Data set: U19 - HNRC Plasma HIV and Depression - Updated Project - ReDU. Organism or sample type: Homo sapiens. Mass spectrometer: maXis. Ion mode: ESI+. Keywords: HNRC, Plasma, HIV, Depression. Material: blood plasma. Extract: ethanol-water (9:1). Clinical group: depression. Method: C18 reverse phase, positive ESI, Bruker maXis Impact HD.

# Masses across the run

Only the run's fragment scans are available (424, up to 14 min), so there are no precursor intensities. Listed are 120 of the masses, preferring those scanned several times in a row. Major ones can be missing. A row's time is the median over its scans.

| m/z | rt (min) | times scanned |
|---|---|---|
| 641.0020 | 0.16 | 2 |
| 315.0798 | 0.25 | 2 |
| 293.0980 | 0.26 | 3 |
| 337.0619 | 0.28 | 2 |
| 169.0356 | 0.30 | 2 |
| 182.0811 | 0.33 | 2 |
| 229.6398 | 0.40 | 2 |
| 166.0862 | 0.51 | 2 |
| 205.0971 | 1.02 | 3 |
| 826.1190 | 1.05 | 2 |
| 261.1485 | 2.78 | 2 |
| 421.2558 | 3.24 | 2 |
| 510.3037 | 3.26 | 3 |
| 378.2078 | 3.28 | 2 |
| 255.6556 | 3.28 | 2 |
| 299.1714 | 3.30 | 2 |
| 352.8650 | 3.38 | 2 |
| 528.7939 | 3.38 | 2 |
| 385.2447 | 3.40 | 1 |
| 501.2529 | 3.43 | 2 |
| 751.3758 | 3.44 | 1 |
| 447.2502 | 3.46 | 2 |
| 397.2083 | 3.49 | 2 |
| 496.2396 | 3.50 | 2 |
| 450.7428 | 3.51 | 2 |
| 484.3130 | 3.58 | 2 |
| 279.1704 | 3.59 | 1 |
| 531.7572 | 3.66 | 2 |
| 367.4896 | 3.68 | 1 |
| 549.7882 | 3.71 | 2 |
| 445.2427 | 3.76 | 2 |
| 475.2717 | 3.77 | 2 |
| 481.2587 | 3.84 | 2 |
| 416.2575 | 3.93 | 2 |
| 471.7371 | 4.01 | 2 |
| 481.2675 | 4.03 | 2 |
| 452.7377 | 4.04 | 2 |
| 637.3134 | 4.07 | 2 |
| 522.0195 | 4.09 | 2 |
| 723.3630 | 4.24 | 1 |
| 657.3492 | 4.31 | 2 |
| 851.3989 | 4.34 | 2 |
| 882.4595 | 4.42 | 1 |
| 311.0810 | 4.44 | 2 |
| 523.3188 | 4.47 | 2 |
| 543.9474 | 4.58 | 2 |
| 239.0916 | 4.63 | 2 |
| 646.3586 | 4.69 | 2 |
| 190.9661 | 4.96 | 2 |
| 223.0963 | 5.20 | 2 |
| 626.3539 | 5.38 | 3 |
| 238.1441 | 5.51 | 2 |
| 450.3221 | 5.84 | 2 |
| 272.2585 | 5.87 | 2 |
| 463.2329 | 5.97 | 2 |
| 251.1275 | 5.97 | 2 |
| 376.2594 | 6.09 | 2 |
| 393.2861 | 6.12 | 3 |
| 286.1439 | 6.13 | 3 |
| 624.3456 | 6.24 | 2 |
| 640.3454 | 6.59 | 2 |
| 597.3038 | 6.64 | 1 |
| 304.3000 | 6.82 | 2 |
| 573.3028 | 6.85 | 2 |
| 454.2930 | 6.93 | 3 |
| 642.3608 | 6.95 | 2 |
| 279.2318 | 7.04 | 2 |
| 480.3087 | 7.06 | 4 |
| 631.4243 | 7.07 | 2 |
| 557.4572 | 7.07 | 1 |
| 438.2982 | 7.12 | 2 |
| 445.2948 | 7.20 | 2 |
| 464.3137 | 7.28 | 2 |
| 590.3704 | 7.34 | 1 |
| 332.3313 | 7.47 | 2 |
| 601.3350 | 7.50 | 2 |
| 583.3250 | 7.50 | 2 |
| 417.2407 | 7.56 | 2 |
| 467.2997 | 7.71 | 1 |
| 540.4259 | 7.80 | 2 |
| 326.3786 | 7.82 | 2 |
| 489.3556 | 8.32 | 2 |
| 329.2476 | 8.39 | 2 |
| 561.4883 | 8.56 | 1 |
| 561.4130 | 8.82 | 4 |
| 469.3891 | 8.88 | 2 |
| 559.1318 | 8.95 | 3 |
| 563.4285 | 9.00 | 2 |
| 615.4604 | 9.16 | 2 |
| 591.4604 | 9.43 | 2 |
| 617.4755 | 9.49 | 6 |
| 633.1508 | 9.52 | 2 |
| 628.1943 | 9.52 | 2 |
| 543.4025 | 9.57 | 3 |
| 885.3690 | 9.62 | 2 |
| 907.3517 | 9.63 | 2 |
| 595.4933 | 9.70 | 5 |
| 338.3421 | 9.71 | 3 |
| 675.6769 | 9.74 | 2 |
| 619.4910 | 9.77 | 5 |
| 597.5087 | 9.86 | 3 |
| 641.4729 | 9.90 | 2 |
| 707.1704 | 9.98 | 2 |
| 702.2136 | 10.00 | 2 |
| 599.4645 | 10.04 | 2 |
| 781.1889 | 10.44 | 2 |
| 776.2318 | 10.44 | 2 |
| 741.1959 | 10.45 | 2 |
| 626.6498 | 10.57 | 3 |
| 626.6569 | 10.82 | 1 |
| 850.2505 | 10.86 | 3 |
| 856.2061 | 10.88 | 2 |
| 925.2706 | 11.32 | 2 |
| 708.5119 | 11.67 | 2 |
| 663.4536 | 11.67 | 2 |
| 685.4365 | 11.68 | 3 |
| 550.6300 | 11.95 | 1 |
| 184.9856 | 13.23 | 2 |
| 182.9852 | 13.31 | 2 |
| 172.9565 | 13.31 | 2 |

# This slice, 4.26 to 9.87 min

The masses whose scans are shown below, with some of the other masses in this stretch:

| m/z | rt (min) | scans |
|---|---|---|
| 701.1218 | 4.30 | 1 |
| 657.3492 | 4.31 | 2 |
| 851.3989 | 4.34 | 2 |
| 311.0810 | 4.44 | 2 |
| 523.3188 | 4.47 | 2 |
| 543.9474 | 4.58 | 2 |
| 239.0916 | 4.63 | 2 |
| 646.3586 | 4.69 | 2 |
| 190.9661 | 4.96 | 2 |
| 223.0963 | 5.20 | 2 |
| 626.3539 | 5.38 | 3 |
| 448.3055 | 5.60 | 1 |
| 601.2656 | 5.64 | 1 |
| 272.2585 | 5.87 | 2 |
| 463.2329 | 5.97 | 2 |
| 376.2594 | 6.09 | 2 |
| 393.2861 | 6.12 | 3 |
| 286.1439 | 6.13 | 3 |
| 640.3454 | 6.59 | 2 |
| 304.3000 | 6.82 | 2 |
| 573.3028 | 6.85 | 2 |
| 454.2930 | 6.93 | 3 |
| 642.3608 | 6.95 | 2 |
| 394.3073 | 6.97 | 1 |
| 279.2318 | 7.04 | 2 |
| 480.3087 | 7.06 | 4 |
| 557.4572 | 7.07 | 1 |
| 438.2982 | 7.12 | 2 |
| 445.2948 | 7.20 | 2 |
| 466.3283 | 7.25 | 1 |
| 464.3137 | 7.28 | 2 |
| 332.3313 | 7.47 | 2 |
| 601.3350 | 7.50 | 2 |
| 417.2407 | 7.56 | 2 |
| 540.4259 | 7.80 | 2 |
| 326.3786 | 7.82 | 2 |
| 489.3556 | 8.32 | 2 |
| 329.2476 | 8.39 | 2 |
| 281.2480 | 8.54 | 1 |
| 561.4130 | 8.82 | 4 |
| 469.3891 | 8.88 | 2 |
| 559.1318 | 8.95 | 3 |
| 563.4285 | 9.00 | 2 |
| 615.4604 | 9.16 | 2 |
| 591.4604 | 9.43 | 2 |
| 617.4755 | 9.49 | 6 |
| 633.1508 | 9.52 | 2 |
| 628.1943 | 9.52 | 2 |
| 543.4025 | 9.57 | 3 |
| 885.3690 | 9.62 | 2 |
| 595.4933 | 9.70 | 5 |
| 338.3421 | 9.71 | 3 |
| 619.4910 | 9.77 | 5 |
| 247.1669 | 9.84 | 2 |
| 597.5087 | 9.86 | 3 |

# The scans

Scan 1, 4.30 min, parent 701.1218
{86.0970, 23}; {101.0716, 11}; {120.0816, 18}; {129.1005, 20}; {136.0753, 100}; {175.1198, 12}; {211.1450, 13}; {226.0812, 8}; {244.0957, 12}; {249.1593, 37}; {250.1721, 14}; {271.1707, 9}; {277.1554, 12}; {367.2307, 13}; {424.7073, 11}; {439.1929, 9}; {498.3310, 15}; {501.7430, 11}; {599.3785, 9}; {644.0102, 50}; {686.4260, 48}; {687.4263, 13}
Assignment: By mass alone: 101.0716 C4H9N2O+, 86.0970 C5H12N+. Possible markers: 86.0970 (leucine or isoleucine immonium). No confident formula. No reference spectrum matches.

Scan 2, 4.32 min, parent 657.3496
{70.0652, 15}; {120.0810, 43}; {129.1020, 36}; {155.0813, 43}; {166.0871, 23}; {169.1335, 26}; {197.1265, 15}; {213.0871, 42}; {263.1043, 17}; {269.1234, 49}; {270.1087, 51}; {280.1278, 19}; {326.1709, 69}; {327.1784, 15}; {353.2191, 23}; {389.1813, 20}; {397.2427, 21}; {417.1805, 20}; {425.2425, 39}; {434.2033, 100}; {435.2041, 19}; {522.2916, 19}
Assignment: By mass alone: 169.1335 C9H17N2O+, 155.0813 C7H11N2O2+, 129.1020 C6H13N2O+, 120.0810 C8H10N+, 70.0652 C4H8N+. Possible markers: 120.0810 (phenylalanine immonium). No confident formula. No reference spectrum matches.

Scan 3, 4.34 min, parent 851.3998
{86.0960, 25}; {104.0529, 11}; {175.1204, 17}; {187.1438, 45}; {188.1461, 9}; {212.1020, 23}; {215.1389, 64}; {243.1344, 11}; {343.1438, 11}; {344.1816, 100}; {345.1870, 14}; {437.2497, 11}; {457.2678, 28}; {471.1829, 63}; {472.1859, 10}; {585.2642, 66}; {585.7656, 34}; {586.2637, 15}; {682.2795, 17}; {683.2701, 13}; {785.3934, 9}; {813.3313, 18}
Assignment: By mass alone: 86.0960 C5H12N+. Possible markers: 86.0960 (leucine or isoleucine immonium). No confident formula. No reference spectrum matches.

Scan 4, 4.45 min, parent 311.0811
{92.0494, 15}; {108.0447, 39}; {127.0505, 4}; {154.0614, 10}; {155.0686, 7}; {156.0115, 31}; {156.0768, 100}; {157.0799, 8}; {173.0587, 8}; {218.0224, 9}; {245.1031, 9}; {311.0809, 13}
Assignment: Likely Sulfadimethoxine, COc1cc(NS(=O)(=O)c2ccc(N)cc2)nc(OC)n1 (C12H14N4O4S, [M+H]+). Confidence 0.79. Class: Benzene and substituted derivatives.
Candidates for C12H14N4O4S [M+H]+, with the chance of each: Sulfadimethoxine, COc1cc(NS(=O)(=O)c2ccc(N)cc2)nc(OC)n1, p=79%; sulphamoprine, COc1cc(OC)nc(NS(=O)(=O)c2ccc(N)cc2)n1, p=9%; Sulfadoxine, COc1ncnc(NS(=O)(=O)c2ccc(N)cc2)c1OC, p=5%; not listed, p=7%
Annotated peaks: 92.0494: C6H6N+; 108.0447: C6H6NO+; 127.0505: C5H7N2O2+; 154.0614: C6H8N3O2+; 156.0115: C6H6NO2S+; 156.0768: C6H10N3O2+; 218.0224: C6H8N3O4S+ (C6H7N lost); 245.1031: C12H13N4O2+ (H2O2S lost); 311.0809: precursor

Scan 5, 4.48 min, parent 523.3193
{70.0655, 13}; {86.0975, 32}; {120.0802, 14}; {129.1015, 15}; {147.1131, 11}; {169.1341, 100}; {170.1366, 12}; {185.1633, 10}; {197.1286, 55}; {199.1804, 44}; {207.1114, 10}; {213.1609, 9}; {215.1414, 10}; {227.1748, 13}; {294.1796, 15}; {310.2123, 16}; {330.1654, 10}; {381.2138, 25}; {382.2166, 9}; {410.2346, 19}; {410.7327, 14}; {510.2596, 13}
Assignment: By mass alone: 169.1341 C9H17N2O+, 147.1131 C6H15N2O2+, 120.0802 C8H10N+, 70.0655 C4H8N+. No confident formula. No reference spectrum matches.

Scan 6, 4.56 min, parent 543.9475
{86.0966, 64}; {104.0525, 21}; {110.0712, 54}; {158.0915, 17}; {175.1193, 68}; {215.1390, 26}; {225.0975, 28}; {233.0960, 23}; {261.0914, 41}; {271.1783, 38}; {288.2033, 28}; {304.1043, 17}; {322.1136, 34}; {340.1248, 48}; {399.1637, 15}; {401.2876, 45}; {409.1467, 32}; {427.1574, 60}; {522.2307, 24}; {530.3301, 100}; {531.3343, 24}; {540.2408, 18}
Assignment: By mass alone: 110.0712 C5H8N3+, 86.0966 C5H12N+. Possible markers: 110.0712 (histidine immonium), 86.0966 (leucine or isoleucine immonium). No confident formula. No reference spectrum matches.

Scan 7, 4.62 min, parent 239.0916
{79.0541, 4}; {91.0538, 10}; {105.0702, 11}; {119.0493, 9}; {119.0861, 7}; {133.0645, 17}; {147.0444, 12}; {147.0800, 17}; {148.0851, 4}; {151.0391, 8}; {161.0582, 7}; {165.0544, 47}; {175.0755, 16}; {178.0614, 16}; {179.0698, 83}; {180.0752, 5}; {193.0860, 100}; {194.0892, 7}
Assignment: C12H15O5+; most likely C12H14O5 as [M+H]+. No structure assigned. Confidence 0.78.
Candidates for C12H14O5 [M+H]+, with the chance of each: 3-carboxy-4-methyl-5-propylene-2-furanpropanoic acid, CC=Cc1oc(CCC(=O)O)c(C(=O)O)c1C, p=31%; 3,4-dimethyl-5-carboxyethyl-2-furanacrylic acid, Cc1c(C=CC(=O)O)oc(CCC(=O)O)c1C, p=5%; not listed, p=64%
Annotated peaks: 79.0541: C6H7+; 91.0538: C7H7+; 105.0702: C8H9+; 119.0493: C8H7O+; 119.0861: C9H11+; 133.0645: C9H9O+; 147.0444: C9H7O2+ (C3H8O3 lost); 147.0800: C10H11O+ (C2H4O4 lost); 151.0391: C8H7O3+ (C4H8O2 lost); 165.0544: C9H9O3+ (C3H6O2 lost); 175.0755: C11H11O2+ (CH2O2 + H2O lost); 179.0698: C10H11O3+ (C2H4O2 lost); 193.0860: C11H13O3+ (CH2O2 lost)

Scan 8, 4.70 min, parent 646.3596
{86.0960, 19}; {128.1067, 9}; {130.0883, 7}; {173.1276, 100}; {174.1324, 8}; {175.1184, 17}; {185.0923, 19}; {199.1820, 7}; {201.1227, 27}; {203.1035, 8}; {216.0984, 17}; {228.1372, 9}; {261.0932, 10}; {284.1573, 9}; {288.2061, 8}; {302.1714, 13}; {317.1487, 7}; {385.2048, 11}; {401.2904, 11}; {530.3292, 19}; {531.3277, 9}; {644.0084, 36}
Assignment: By mass alone: 128.1067 C7H14NO+, 86.0960 C5H12N+. Possible markers: 86.0960 (leucine or isoleucine immonium). No confident formula. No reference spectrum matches.

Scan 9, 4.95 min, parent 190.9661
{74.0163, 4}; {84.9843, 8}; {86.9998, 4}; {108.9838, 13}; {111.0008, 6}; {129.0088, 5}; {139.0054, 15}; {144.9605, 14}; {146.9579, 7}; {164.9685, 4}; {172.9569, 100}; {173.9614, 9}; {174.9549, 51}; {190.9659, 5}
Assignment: C7H5Cl2O2+; most likely C7H4Cl2O2 as [M+H]+. No structure assigned.

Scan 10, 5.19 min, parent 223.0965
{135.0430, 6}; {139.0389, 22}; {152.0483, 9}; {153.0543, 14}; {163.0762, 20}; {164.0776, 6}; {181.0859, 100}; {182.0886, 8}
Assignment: The ion is C12H15O4+. Confidence 1.00. Class: Fatty Acyls.
Annotated peaks: 139.0389: C7H7O3+ (C5H8O lost); 153.0543: C8H9O3+ (C4H6O lost); 163.0762: C10H11O2+ (C2H4O2 lost); 181.0859: C10H13O3+ (C2H2O lost)

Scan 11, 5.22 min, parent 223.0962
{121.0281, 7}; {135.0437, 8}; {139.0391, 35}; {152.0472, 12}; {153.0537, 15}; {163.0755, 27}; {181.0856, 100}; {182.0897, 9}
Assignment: The ion is C12H15O4+. Confidence 1.00. Class: Fatty Acyls.
Annotated peaks: 121.0281: C7H5O2+; 135.0437: C8H7O2+ (C4H8O2 lost); 139.0391: C7H7O3+ (C5H8O lost); 152.0472: C8H8O3+•; 153.0537: C8H9O3+ (C4H6O lost); 163.0755: C10H11O2+ (C2H4O2 lost); 181.0856: C10H13O3+ (C2H2O lost)

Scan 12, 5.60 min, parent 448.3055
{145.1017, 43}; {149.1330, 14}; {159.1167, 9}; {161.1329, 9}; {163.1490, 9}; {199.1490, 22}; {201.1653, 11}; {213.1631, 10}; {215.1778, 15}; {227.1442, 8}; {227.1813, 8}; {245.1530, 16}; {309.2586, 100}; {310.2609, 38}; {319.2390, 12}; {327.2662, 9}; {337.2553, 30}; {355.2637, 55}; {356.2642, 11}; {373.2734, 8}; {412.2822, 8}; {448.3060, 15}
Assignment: The ion is C26H42NO5+. Confidence 1.00. Class: Steroids and steroid derivatives.
Annotated peaks: 145.1017: C11H13+; 149.1330: C11H17+; 159.1167: C12H15+; 161.1329: C12H17+; 163.1490: C12H19+; 199.1490: C15H19+; 213.1631: C16H21+; 245.1530: C16H21O2+; 309.2586: C23H33+; 355.2637: C24H35O2+ (C2H7NO3 lost); 373.2734: C24H37O3+ (C2H5NO2 lost); 448.3060: precursor

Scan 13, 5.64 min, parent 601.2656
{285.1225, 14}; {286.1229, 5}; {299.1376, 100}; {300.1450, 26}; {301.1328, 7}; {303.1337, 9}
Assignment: The ion is C33H37N4O7+.

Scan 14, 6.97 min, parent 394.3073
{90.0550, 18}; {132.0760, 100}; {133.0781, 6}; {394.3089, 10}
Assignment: C22H40N3O3+; most likely C22H39N3O3 as [M+H]+. No structure assigned. Confidence 0.96.
Annotated peaks: 90.0550: C3H8NO2+; 132.0760: C4H10N3O2+; 394.3089: precursor

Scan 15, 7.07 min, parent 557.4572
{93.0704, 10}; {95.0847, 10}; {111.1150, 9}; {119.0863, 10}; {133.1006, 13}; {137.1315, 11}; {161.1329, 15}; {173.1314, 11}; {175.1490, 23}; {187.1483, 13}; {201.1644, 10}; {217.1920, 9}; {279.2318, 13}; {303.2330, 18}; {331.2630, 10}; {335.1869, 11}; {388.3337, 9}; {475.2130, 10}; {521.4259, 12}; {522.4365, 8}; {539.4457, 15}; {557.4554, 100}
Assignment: The ion is C36H61O4+. Confidence 0.95.
Annotated peaks: 93.0704: C7H9+; 95.0847: C7H11+; 119.0863: C9H11+; 133.1006: C10H13+; 137.1315: C10H17+; 161.1329: C12H17+; 175.1490: C13H19+; 187.1483: C14H19+; 201.1644: C15H21+; 279.2318: C18H31O2+; 303.2330: C20H31O2+; 331.2630: C22H35O2+; 388.3337: C26H44O2+•; 539.4457: C36H59O3+ (H2O lost); 557.4554: precursor

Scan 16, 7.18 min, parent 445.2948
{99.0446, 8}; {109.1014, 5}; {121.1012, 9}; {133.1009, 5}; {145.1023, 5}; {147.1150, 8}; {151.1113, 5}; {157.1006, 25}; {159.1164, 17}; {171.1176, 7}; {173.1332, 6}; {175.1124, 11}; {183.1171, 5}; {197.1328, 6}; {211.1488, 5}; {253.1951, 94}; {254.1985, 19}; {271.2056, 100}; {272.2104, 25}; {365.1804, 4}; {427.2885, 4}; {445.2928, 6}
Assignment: C27H41O5+; most likely C27H40O5 as [M+H]+. No structure assigned. Confidence 0.96. Class: Steroids and steroid derivatives.
Annotated peaks: 99.0446: C5H7O2+; 109.1014: C8H13+; 121.1012: C9H13+; 133.1009: C10H13+; 151.1113: C10H15O+; 157.1006: C12H13+; 159.1164: C12H15+; 171.1176: C13H15+; 173.1332: C13H17+; 175.1124: C12H15O+; 183.1171: C14H15+; 197.1328: C15H17+; 211.1488: C16H19+; 253.1951: C19H25+; 271.2056: C19H27O+; 445.2928: precursor

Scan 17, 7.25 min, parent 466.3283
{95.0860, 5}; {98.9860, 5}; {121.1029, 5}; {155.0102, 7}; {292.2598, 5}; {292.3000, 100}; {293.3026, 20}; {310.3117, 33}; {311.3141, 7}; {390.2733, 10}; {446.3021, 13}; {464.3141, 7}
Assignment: Tentative formulas, best first: C23H49NO6P+ 0.20. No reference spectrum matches.

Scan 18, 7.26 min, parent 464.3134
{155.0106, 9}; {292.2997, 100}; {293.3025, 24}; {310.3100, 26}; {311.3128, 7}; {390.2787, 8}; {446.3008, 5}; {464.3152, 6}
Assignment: C23H47NO6P+; most likely C23H46NO6P as [M+H]+. No structure assigned. Confidence 0.98. Class: Glycerophospholipids.
Candidates for C23H46NO6P [M+H]+, with the chance of each: CCCCCC=CCC=CCCCCCCCCNCCOP(=O)(O)OCC(O)CO (in silico), p=14%; not listed, p=86%
Annotated peaks: 155.0106: C3H8O5P+; 292.2997: C20H38N+; 310.3100: C20H40NO+; 464.3152: precursor

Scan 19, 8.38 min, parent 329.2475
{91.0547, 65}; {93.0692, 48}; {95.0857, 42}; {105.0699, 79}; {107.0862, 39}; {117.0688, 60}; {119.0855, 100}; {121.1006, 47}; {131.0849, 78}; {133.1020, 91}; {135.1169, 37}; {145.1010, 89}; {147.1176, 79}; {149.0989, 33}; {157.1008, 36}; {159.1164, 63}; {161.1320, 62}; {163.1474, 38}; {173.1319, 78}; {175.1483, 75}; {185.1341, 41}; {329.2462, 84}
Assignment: The ion is C22H33O2+. Confidence 1.00.
Annotated peaks: 91.0547: C7H7+; 93.0692: C7H9+; 95.0857: C7H11+; 105.0699: C8H9+; 107.0862: C8H11+; 119.0855: C9H11+; 121.1006: C9H13+; 131.0849: C10H11+; 133.1020: C10H13+; 135.1169: C10H15+; 145.1010: C11H13+; 147.1176: C11H15+; 157.1008: C12H13+; 159.1164: C12H15+; 161.1320: C12H17+; 163.1474: C12H19+; 173.1319: C13H17+; 175.1483: C13H19+; 329.2462: precursor

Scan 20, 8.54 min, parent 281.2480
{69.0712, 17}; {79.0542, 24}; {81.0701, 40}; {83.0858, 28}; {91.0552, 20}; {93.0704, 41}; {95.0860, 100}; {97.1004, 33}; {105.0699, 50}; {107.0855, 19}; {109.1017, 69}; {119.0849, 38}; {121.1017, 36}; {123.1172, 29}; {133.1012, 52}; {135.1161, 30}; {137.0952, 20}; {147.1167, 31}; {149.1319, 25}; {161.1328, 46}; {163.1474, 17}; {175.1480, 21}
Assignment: The ion is C18H33O2+. Confidence 1.00. Class: Fatty Acyls.
Annotated peaks: 79.0542: C6H7+; 81.0701: C6H9+; 83.0858: C6H11+; 93.0704: C7H9+; 95.0860: C7H11+; 97.1004: C7H13+; 105.0699: C8H9+; 107.0855: C8H11+; 109.1017: C8H13+; 119.0849: C9H11+; 121.1017: C9H13+; 123.1172: C9H15+; 133.1012: C10H13+; 135.1161: C10H15+; 137.0952: C9H13O+; 147.1167: C11H15+; 149.1319: C11H17+; 163.1474: C12H19+

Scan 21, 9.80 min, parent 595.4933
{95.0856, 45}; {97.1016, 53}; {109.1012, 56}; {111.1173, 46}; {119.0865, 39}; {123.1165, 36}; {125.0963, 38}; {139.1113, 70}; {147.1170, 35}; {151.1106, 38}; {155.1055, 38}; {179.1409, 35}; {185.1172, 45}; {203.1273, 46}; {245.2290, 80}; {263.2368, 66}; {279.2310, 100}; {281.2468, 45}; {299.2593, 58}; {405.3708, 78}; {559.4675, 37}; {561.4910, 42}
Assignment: Best ion formula, uncertain: C36H67O6+.
Annotated peaks: 95.0856: C7H11+; 97.1016: C7H13+; 109.1012: C8H13+; 111.1173: C8H15+; 119.0865: C9H11+; 123.1165: C9H15+; 125.0963: C8H13O+; 139.1113: C9H15O+; 147.1170: C11H15+; 185.1172: C10H17O3+; 203.1273: C10H19O4+; 263.2368: C18H31O+; 279.2310: C18H31O2+; 281.2468: C18H33O2+

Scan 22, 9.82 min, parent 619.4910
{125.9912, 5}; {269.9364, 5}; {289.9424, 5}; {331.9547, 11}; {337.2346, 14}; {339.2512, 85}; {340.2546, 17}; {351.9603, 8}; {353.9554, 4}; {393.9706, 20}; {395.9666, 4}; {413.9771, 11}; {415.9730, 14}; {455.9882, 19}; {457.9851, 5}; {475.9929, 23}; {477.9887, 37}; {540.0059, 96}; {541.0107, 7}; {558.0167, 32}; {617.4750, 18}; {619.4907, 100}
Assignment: Best ion formula, uncertain: C36H68NaO6+. This ion alone may not settle the call. Much of the strong signal is not assigned to this ion.

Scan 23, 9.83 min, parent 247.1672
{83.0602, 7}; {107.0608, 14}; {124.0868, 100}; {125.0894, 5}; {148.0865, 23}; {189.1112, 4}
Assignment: Best ion formula, uncertain: C12H19N6+. Confidence 0.74.
Annotated peaks: 83.0602: C4H7N2+; 107.0608: C6H7N2+; 124.0868: C6H10N3+; 148.0865: C8H10N3+ (C4H9N3 lost)

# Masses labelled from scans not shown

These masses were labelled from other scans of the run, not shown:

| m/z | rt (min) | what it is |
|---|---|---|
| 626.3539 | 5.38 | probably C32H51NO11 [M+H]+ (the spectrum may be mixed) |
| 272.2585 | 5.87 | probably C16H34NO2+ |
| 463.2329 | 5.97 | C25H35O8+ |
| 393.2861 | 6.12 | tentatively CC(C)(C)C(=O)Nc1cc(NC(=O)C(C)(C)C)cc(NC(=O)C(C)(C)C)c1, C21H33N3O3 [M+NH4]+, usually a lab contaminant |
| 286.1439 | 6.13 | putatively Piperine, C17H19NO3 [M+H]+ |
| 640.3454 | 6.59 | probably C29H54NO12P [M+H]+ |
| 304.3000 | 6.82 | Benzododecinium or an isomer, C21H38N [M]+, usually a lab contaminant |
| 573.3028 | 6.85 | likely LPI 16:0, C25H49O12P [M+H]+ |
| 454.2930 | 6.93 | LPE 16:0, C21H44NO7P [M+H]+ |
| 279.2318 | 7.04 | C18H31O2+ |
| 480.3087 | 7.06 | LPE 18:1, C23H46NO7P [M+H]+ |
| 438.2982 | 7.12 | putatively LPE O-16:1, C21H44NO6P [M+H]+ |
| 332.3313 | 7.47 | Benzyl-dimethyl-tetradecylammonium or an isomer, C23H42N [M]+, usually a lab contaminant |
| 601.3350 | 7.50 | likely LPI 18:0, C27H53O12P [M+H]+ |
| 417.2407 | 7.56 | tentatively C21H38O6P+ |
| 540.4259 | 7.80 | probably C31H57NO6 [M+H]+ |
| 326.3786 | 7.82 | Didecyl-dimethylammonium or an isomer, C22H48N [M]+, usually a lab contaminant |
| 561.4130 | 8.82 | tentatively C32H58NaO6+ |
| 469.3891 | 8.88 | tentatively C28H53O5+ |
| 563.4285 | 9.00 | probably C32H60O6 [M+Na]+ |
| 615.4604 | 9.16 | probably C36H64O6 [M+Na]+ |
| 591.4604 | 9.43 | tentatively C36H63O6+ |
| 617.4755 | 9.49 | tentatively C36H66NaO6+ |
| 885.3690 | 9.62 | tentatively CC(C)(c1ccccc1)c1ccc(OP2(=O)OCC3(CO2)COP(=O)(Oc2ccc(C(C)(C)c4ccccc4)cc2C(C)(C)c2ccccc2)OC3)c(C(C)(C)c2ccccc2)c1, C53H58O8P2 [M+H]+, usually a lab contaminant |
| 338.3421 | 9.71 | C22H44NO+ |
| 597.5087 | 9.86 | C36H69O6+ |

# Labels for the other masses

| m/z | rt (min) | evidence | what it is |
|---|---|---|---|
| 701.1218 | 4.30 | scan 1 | unknown |
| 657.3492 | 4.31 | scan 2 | unknown |
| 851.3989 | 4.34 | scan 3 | unknown |
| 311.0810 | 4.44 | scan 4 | likely Sulfadimethoxine, C12H14N4O4S [M+H]+, often an added standard |
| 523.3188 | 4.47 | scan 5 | unknown |
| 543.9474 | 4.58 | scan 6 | unknown |
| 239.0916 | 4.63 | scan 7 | probably C12H14O5 [M+H]+ |
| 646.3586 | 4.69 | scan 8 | unknown |
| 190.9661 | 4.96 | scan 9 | probably C7H4Cl2O2 [M+H]+ |
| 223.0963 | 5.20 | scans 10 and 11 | C12H15O4+ |
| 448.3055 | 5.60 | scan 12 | C26H42NO5+ |
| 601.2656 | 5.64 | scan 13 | probably C33H37N4O7+ |
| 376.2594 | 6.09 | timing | probably [M+H]+ of the molecule that gives 393.2861 (C21H33N3O3), usually a lab contaminant |
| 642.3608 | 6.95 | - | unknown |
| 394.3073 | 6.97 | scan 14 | probably C22H39N3O3 [M+H]+ |
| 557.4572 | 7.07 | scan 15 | C36H61O4+ |
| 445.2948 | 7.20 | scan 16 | probably C27H40O5 [M+H]+ |
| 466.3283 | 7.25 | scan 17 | unknown |
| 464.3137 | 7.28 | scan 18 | probably C23H46NO6P [M+H]+ |
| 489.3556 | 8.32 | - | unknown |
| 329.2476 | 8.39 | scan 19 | C22H33O2+ |
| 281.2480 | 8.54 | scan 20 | C18H33O2+ |
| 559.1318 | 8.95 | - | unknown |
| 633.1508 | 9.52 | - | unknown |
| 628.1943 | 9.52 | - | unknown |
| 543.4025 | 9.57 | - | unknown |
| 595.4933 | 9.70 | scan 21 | tentatively C36H67O6+ |
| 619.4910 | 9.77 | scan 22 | tentatively C36H68NaO6+ (the spectrum may be mixed) |
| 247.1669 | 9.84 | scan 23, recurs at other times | tentatively C12H19N6+ (perhaps background, or a peak's tail) |

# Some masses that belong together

- At 6.12 min, 2 masses probably come from one molecule, tentatively CC(C)(C)C(=O)Nc1cc(NC(=O)C(C)(C)C)cc(NC(=O)C(C)(C)C)c1 (C21H33N3O3), usually a lab contaminant: 393.2861 [M+NH4]+ and 376.2594 [M+H]+.